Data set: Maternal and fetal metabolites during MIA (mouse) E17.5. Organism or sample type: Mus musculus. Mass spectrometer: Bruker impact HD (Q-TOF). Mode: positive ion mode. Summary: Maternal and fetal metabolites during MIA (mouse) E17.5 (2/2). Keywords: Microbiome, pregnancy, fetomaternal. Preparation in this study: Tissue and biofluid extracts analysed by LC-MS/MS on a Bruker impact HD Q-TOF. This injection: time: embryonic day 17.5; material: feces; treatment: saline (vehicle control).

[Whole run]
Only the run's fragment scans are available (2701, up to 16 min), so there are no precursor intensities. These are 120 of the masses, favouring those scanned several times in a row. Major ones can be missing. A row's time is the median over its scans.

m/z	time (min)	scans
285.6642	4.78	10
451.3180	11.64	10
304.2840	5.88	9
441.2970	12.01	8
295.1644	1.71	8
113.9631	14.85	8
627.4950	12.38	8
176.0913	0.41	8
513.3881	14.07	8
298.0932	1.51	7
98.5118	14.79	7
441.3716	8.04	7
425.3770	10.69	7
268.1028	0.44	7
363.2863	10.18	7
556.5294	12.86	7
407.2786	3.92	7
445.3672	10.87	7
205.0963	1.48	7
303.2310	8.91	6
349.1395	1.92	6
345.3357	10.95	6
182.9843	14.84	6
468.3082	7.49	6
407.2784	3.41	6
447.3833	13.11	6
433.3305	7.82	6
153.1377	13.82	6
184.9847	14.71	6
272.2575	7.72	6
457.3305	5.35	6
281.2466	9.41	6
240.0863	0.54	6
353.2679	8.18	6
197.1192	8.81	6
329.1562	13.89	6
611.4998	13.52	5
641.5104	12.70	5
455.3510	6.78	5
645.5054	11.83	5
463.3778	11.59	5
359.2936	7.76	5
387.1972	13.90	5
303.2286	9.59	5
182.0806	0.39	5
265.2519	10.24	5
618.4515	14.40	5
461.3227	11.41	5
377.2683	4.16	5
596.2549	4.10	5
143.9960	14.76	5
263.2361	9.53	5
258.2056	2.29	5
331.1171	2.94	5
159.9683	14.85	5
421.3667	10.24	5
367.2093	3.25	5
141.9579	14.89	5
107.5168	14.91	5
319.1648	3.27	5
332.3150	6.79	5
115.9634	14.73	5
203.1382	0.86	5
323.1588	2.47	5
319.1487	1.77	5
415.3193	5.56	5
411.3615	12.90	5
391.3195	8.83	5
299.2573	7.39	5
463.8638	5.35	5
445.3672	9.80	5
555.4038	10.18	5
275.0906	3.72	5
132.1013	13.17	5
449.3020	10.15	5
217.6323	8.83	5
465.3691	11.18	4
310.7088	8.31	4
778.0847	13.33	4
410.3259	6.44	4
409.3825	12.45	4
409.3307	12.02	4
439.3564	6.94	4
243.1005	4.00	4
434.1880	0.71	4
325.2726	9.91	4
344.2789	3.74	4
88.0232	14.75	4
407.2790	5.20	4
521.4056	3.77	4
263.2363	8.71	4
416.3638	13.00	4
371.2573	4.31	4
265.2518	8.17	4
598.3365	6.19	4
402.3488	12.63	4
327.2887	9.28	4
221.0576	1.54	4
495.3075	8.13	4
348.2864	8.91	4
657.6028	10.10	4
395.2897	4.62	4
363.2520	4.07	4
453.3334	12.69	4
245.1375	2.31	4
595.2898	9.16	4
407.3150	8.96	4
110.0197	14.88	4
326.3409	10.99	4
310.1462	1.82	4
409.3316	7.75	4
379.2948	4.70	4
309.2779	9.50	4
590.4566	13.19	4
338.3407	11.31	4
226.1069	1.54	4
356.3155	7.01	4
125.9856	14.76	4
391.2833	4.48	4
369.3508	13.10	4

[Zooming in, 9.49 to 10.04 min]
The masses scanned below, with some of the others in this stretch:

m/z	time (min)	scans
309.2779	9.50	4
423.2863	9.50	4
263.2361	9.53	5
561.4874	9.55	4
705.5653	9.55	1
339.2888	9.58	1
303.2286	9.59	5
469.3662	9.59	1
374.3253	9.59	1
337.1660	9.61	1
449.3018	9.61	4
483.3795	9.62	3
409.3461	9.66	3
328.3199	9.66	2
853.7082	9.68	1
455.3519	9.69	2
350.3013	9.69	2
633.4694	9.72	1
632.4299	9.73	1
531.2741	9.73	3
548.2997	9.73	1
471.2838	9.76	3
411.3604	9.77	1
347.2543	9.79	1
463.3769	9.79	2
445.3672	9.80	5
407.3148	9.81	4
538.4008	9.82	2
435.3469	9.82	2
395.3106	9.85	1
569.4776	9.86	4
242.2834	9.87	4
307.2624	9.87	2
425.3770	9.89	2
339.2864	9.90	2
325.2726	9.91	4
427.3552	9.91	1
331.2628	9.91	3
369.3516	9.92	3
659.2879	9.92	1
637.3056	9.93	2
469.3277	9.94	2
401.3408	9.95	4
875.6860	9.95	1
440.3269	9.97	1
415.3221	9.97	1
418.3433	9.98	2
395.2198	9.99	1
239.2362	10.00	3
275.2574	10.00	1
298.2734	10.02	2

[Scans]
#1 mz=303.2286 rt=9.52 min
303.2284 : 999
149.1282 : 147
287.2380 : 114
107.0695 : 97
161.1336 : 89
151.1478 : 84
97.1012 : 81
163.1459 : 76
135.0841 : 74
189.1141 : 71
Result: Ion formula probably C18H32NaO2+. A better scan would help confirm this.

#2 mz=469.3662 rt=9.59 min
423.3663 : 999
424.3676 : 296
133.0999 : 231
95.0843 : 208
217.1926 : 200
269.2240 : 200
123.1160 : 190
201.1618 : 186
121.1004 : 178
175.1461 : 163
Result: Peaks explained: 217.1926 C16H25+, 133.0999 C10H13+, 95.0843 C7H11+. Composition C31H49O3+; not identified further.

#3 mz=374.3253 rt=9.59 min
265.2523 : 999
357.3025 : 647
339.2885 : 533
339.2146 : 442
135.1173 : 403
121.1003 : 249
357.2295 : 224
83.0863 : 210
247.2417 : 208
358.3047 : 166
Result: Neutral losses: H2O + NH3 to 339.2885. Composition C21H44NO4+; not identified further. A better scan would help confirm this.

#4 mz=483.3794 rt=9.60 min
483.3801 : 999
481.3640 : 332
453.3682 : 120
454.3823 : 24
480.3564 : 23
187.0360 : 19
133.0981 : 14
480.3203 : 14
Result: Neutral losses: CH2O to 453.3682. Ion formula probably C30H52NaO3+. A better scan would help confirm this.

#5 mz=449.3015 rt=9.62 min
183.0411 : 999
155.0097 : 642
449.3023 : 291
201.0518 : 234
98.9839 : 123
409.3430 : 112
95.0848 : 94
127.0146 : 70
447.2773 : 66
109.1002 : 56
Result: Peaks explained: 201.0518 C5H14O6P+, 183.0411 C5H12O5P+, 155.0097 C3H8O5P+, 98.9839 H4O4P+. Ion formula probably C23H46O6P+.
Chance of each structure for C23H45O6P [M+H]+:
- CCCCCC=CCC=CCCCCCCCCOCC(O)COP(=O)(O)OCC (in silico): 10%
- CCCCCCCCC=CCCCCCCCC1OCC(COP(=O)(OC)OC)O1: 5%
- other: 85%

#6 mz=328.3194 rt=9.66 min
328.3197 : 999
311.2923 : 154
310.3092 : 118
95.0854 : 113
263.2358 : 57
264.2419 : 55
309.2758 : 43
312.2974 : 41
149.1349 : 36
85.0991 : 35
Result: Neutral losses: NH3 to 311.2923, H2O to 310.3092. Assigned ions: 311.2923 C20H39O2+, 310.3092 C20H40NO+. Tentatively NAE 18:0, CCCCCCCCCCCCCCCCCC(=O)NCCO or a related isomer (C20H41NO2, [M+H]+).

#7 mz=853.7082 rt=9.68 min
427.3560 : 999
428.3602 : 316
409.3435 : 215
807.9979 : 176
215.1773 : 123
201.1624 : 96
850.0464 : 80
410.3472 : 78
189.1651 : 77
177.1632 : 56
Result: Peaks explained: 427.3560 C29H47O2+, 409.3435 C29H45O+, 215.1773 C16H23+, 201.1624 C15H21+. Composition C58H93O4+; not identified further.

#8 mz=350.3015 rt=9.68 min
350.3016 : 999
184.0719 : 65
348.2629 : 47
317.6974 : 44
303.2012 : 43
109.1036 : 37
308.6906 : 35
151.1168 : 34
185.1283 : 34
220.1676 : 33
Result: Comes out with scan 6, and the two masses fit one molecule, C20H41NO2, as [M+H]+ there and [M+Na]+ here. Going by this scan only: Unassigned.

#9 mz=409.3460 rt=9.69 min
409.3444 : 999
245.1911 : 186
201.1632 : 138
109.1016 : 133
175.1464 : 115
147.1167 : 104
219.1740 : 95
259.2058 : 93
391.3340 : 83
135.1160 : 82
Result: Neutral losses: H2O to 391.3340. Assigned ions: 201.1632 C15H21+, 175.1464 C13H19+, 109.1016 C8H13+. Composition C29H45O+; not identified further.
Chance of each structure for C29H44O [M+H]+:
- 24-Norursa-3,12-dien-11-one, CC1=CCCC2(C)C1CCC1(C)C2C(=O)C=C2C3C(C)C(C)CCC3(C)CCC21C: 8%
- CC1(C)C=C2C(=CCC3(C)C2CCC2C4(C)CCC(=O)C(C)(C)C4CCC23C)CC1: 7%
- other: 85%

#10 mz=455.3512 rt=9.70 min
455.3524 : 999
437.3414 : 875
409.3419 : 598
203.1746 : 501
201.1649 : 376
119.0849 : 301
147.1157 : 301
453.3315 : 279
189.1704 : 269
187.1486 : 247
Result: Neutral losses: H2O to 437.3414. Assigned product ions: 437.3414 C30H45O2+, 409.3419 C29H45O+, 147.1157 C11H15+, 119.0849 C9H11+. Likely formula C30H46O3 ([M+H]+, ion C30H47O3+).

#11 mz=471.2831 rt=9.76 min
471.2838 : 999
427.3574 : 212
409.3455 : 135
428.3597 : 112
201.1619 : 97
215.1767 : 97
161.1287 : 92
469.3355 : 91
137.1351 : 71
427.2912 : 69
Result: Neutral losses: CO2 to 427.2912.

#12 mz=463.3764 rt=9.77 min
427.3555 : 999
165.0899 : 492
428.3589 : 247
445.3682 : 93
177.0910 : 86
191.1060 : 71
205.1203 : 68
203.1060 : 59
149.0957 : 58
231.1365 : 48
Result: Neutral losses: 2 H2O to 427.3555. Peaks explained: 445.3682 C29H49O3+, 427.3555 C29H47O2+, 165.0899 C10H13O2+. Tentatively Cc1c(C)c2c(c(C)c1O)CCC(C)(CCCC(C)CCCC(C)(O)CCCC(C)(C)O)O2 or a related isomer (C29H50O4, [M+H]+).
Chance of each structure for C29H50O4 [M+H]+:
- Cc1c(C)c2c(c(C)c1O)CCC(C)(CCCC(C)CCCC(C)(O)CCCC(C)(C)O)O2: 37%
- CC1=C(C)C(=O)C(CCC(C)(O)CCCC(C)CCCC(C)CCCC(C)(C)O)=C(C)C1=O: 10%
- Cc1c(C)c2c(c(C)c1O)CCC(C)(CCCC(C)CC(O)CC(C)CCCC(C)(C)O)O2: 9%
- Cc1c(C)c2c(c(C)c1O)CC(O)C(C)(CCCC(C)CCCC(C)CCCC(C)CO)O2 (in silico): 4%
- other: 40%

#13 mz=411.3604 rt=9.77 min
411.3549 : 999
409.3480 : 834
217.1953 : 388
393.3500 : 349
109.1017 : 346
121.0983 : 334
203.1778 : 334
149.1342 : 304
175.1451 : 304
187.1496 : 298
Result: Neutral losses: H2O to 393.3500. By mass alone: 109.1017 C8H13+.

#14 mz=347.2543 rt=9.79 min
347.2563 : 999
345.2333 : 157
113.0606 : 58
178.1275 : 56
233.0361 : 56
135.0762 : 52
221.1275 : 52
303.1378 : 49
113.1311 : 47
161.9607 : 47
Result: Ion formula probably C20H36NaO3+. This ion alone may not settle the call.

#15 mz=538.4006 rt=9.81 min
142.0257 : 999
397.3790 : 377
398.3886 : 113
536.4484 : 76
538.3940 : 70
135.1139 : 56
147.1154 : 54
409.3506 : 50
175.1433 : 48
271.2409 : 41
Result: Neutral losses: C2H8NO4P to 397.3790. Fragments: 397.3790 C29H49+, 271.2409 C20H31+, 147.1154 C11H15+, 142.0257 C2H9NO4P+. Likely formula C31H56NO4P ([M+H]+, ion C31H57NO4P+).

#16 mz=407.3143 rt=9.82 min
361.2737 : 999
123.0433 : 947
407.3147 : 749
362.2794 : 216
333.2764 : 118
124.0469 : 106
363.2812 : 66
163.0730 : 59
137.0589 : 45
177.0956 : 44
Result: Assigned product ions: 361.2737 C23H37O3+, 333.2764 C22H37O2+, 137.0589 C8H9O2+, 123.0433 C7H7O2+. Likely formula C25H42O4 ([M+H]+, ion C25H43O4+).

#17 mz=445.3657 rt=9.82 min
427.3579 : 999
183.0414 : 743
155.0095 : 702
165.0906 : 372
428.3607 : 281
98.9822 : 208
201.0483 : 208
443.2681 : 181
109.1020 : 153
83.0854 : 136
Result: Elutes with scan 12, and the two masses fit one molecule, C29H50O4, as [M+H]+ there and [M+H-H2O]+ here. That would make the ion C29H49O3+.

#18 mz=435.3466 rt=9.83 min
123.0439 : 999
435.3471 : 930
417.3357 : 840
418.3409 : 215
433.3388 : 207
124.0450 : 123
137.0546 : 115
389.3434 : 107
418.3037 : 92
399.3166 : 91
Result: Neutral losses: H2O to 417.3357. Fragments: 417.3357 C27H45O3+, 123.0439 C7H7O2+. Likely formula C27H46O4 ([M+H]+, ion C27H47O4+).

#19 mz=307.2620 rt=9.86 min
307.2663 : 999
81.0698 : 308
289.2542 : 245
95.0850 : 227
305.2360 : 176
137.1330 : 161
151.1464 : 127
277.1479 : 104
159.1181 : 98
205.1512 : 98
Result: By mass alone: 137.1330 C10H17+, 95.0850 C7H11+, 81.0698 C6H9+.

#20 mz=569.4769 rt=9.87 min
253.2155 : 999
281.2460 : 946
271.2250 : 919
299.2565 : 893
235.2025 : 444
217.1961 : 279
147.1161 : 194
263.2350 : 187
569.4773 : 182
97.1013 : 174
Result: Fragments: 299.2565 C18H35O3+, 281.2460 C18H33O2+, 271.2250 C16H31O3+, 253.2155 C16H29O2+. Ion formula probably C34H65O6+.

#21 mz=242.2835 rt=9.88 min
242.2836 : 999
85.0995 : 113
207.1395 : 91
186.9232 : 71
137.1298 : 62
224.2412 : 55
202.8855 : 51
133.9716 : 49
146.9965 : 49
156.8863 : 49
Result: Composition C16H36N+; not identified further.

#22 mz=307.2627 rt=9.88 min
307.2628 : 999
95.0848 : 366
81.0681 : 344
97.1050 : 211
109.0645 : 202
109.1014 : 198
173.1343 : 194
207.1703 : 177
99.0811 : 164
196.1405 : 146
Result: Composition C20H35O2+; not identified further.

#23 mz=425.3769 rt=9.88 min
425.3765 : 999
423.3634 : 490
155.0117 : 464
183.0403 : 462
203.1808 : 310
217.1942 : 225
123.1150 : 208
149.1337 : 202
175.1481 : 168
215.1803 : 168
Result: Composition C30H49O+; not identified further. A better scan would help confirm this.

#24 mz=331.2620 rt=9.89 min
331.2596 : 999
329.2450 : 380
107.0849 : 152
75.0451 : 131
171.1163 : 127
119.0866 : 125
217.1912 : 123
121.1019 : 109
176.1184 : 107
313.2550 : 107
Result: Composition C22H35O2+; not identified further.

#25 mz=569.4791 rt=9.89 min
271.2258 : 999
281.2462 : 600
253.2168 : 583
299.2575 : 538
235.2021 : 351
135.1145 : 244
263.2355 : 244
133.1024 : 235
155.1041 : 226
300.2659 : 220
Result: Unassigned.

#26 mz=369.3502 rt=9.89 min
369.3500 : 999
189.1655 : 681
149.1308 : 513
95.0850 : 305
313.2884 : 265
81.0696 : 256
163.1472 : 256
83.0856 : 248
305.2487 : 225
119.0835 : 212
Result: Neutral losses: C4H8 to 313.2884. Ion formula probably C27H45+. A better scan would help confirm this.

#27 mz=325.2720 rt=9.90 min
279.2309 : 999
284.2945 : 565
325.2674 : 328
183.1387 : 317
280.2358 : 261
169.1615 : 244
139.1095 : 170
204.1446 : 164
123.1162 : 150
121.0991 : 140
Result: Neutral losses: C2H6O to 279.2309. Composition C20H37O3+; not identified further. A better scan would help confirm this. Some main peaks are unassigned, so the spectrum may be mixed.

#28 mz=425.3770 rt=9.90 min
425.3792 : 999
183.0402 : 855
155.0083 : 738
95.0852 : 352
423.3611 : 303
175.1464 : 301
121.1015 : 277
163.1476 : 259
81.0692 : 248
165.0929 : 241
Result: Composition C30H49O+; not identified further. A better scan would help confirm this.

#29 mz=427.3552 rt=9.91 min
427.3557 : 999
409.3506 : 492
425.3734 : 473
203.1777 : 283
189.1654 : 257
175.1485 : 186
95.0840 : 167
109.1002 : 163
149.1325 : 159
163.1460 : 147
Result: Composition C29H47O2+; not identified further. A better scan would help confirm this.

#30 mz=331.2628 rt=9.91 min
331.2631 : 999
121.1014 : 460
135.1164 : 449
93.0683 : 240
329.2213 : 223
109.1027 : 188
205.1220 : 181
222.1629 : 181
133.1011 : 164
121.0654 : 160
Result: Composition C22H35O2+; not identified further.

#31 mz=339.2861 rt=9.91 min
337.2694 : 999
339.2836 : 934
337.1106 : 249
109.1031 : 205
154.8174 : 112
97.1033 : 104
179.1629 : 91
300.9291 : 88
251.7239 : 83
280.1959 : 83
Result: Unassigned.

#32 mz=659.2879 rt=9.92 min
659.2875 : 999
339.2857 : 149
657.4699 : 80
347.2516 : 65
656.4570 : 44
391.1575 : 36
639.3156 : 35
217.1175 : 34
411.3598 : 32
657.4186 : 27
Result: No annotation.

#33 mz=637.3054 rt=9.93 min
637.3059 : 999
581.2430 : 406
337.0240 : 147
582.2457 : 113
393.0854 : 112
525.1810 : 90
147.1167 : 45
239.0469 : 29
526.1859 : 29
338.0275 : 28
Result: Neutral losses: C4H8 to 581.2430. Fragment formulas: 581.2430 C29H43O8P2+, 525.1810 C25H35O8P2+, 393.0854 C15H23O8P2+, 147.1167 C11H15+. Ion formula probably C33H51O8P2+.
Chance of each structure for C33H50O8P2 [M+H]+:
- CC(C)(C)c1ccc(OP2(=O)OCC3(CO2)COP(=O)(Oc2ccc(C(C)(C)C)cc2C(C)(C)C)OC3)c(C(C)(C)C)c1: 29%
- other: 71%

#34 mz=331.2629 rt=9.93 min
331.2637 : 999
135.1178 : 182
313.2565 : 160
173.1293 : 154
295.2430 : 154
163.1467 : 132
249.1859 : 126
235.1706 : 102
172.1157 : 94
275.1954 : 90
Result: Composition C22H35O2+; not identified further. A better scan would help confirm this.

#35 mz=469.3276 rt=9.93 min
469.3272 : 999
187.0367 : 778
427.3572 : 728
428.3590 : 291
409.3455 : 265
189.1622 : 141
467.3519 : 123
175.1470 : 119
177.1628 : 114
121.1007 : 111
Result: Fragment formulas: 189.1622 C14H21+, 187.0367 C9H8NaO3+, 177.1628 C13H21+, 175.1470 C13H19+, 121.1007 C9H13+. Ion formula probably C28H46NaO4+.

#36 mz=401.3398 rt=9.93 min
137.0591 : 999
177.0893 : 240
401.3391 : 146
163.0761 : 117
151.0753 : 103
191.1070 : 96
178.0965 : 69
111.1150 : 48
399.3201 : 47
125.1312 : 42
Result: Assigned product ions: 177.0893 C11H13O2+, 137.0591 C8H9O2+. Composition C27H45O2+; not identified further.

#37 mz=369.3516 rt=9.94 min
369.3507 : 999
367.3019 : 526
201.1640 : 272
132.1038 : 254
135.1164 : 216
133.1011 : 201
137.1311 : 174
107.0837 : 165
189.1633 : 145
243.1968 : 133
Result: Ion formula probably C27H45+. A better scan would help confirm this.

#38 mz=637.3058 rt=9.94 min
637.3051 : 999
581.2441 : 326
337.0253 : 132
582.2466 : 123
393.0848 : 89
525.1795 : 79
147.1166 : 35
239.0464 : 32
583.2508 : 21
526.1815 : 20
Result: Neutral losses: C4H8 to 581.2441. Ion formula probably C33H51O8P2+.
Chance of each structure for C33H50O8P2 [M+H]+:
- CC(C)(C)c1ccc(OP2(=O)OCC3(CO2)COP(=O)(Oc2ccc(C(C)(C)C)cc2C(C)(C)C)OC3)c(C(C)(C)C)c1: 29%
- other: 71%

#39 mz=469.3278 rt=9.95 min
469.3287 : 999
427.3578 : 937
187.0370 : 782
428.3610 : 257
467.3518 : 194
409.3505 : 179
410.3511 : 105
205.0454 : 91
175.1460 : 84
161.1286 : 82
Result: Ion formula probably C28H46NaO4+. This ion alone may not settle the call.

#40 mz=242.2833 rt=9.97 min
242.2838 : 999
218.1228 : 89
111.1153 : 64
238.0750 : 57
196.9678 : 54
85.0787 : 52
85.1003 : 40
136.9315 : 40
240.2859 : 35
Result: Fragment formulas: 111.1153 C8H15+, 85.1003 C6H13+. Composition C16H36N+; not identified further.

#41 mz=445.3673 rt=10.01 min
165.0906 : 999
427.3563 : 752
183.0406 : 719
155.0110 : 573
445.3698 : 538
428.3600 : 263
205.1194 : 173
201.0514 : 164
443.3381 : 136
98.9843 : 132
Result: This mass peaks at the same time as that of scan 12, and the two masses fit one molecule, C29H50O4, as [M+H]+ there and [M+H-H2O]+ here. From this scan alone: Neutral losses: H2O to 427.3563.

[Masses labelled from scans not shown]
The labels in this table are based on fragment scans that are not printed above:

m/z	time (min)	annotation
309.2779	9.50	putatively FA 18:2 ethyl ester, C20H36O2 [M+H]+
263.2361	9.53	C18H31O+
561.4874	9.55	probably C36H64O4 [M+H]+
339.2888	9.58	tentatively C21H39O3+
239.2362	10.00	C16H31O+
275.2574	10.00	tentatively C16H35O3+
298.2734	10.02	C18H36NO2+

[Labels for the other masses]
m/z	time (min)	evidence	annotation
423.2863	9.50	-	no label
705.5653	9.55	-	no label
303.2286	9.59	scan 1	tentatively C18H32NaO2+
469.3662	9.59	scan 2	probably C31H49O3+
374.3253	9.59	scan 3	probably C21H44NO4+
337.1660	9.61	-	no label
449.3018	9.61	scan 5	tentatively C23H46O6P+
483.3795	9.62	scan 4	tentatively C30H52NaO3+
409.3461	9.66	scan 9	C29H45O+
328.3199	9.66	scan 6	tentatively NAE 18:0 or an isomer, C20H41NO2 [M+H]+
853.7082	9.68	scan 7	C58H93O4+
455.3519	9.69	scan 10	probably C30H46O3 [M+H]+
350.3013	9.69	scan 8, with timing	probably [M+Na]+ of the molecule that gives 328.3199 (tentatively NAE 18:0 or an isomer)
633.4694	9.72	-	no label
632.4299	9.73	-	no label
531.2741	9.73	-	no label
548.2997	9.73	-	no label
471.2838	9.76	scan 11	no label
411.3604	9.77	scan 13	no label
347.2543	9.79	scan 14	tentatively C20H36NaO3+
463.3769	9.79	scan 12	tentatively Cc1c(C)c2c(c(C)c1O)CCC(C)(CCCC(C)CCCC(C)(O)CCCC(C)(C)O)O2 or an isomer, C29H50O4 [M+H]+
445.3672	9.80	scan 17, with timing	probably [M+H-H2O]+ of the molecule that gives 463.3769 (C29H50O4)
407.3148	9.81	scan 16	probably C25H42O4 [M+H]+
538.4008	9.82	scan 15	probably C31H56NO4P [M+H]+
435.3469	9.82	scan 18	probably C27H46O4 [M+H]+
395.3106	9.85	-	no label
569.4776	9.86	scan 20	tentatively C34H65O6+
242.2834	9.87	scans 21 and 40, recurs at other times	probably C16H36N+ (perhaps background, or a peak's tail)
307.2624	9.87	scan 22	probably C20H35O2+
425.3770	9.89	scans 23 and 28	probably C30H49O+
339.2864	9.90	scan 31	no label
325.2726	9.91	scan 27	probably C20H37O3+ (the spectrum may be mixed)
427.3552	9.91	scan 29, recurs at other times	probably C29H47O2+ (perhaps background, or a peak's tail)
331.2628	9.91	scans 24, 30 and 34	probably C22H35O2+
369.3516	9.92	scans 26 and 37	tentatively C27H45+
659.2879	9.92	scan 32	no label
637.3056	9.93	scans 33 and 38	tentatively C33H51O8P2+
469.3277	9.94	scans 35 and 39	tentatively C28H46NaO4+
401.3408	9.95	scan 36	C27H45O2+
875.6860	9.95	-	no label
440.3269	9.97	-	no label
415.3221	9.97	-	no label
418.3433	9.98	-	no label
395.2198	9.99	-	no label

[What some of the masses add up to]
- At 9.66 min, 2 masses probably come from one molecule, tentatively NAE 18:0 or an isomer (C20H41NO2): 328.3199 [M+H]+ and 350.3013 [M+Na]+.
- At 9.79 min, 2 masses probably come from one molecule, tentatively Cc1c(C)c2c(c(C)c1O)CCC(C)(CCCC(C)CCCC(C)(O)CCCC(C)(C)O)O2 or an isomer (C29H50O4): 463.3769 [M+H]+ and 445.3672 [M+H-H2O]+.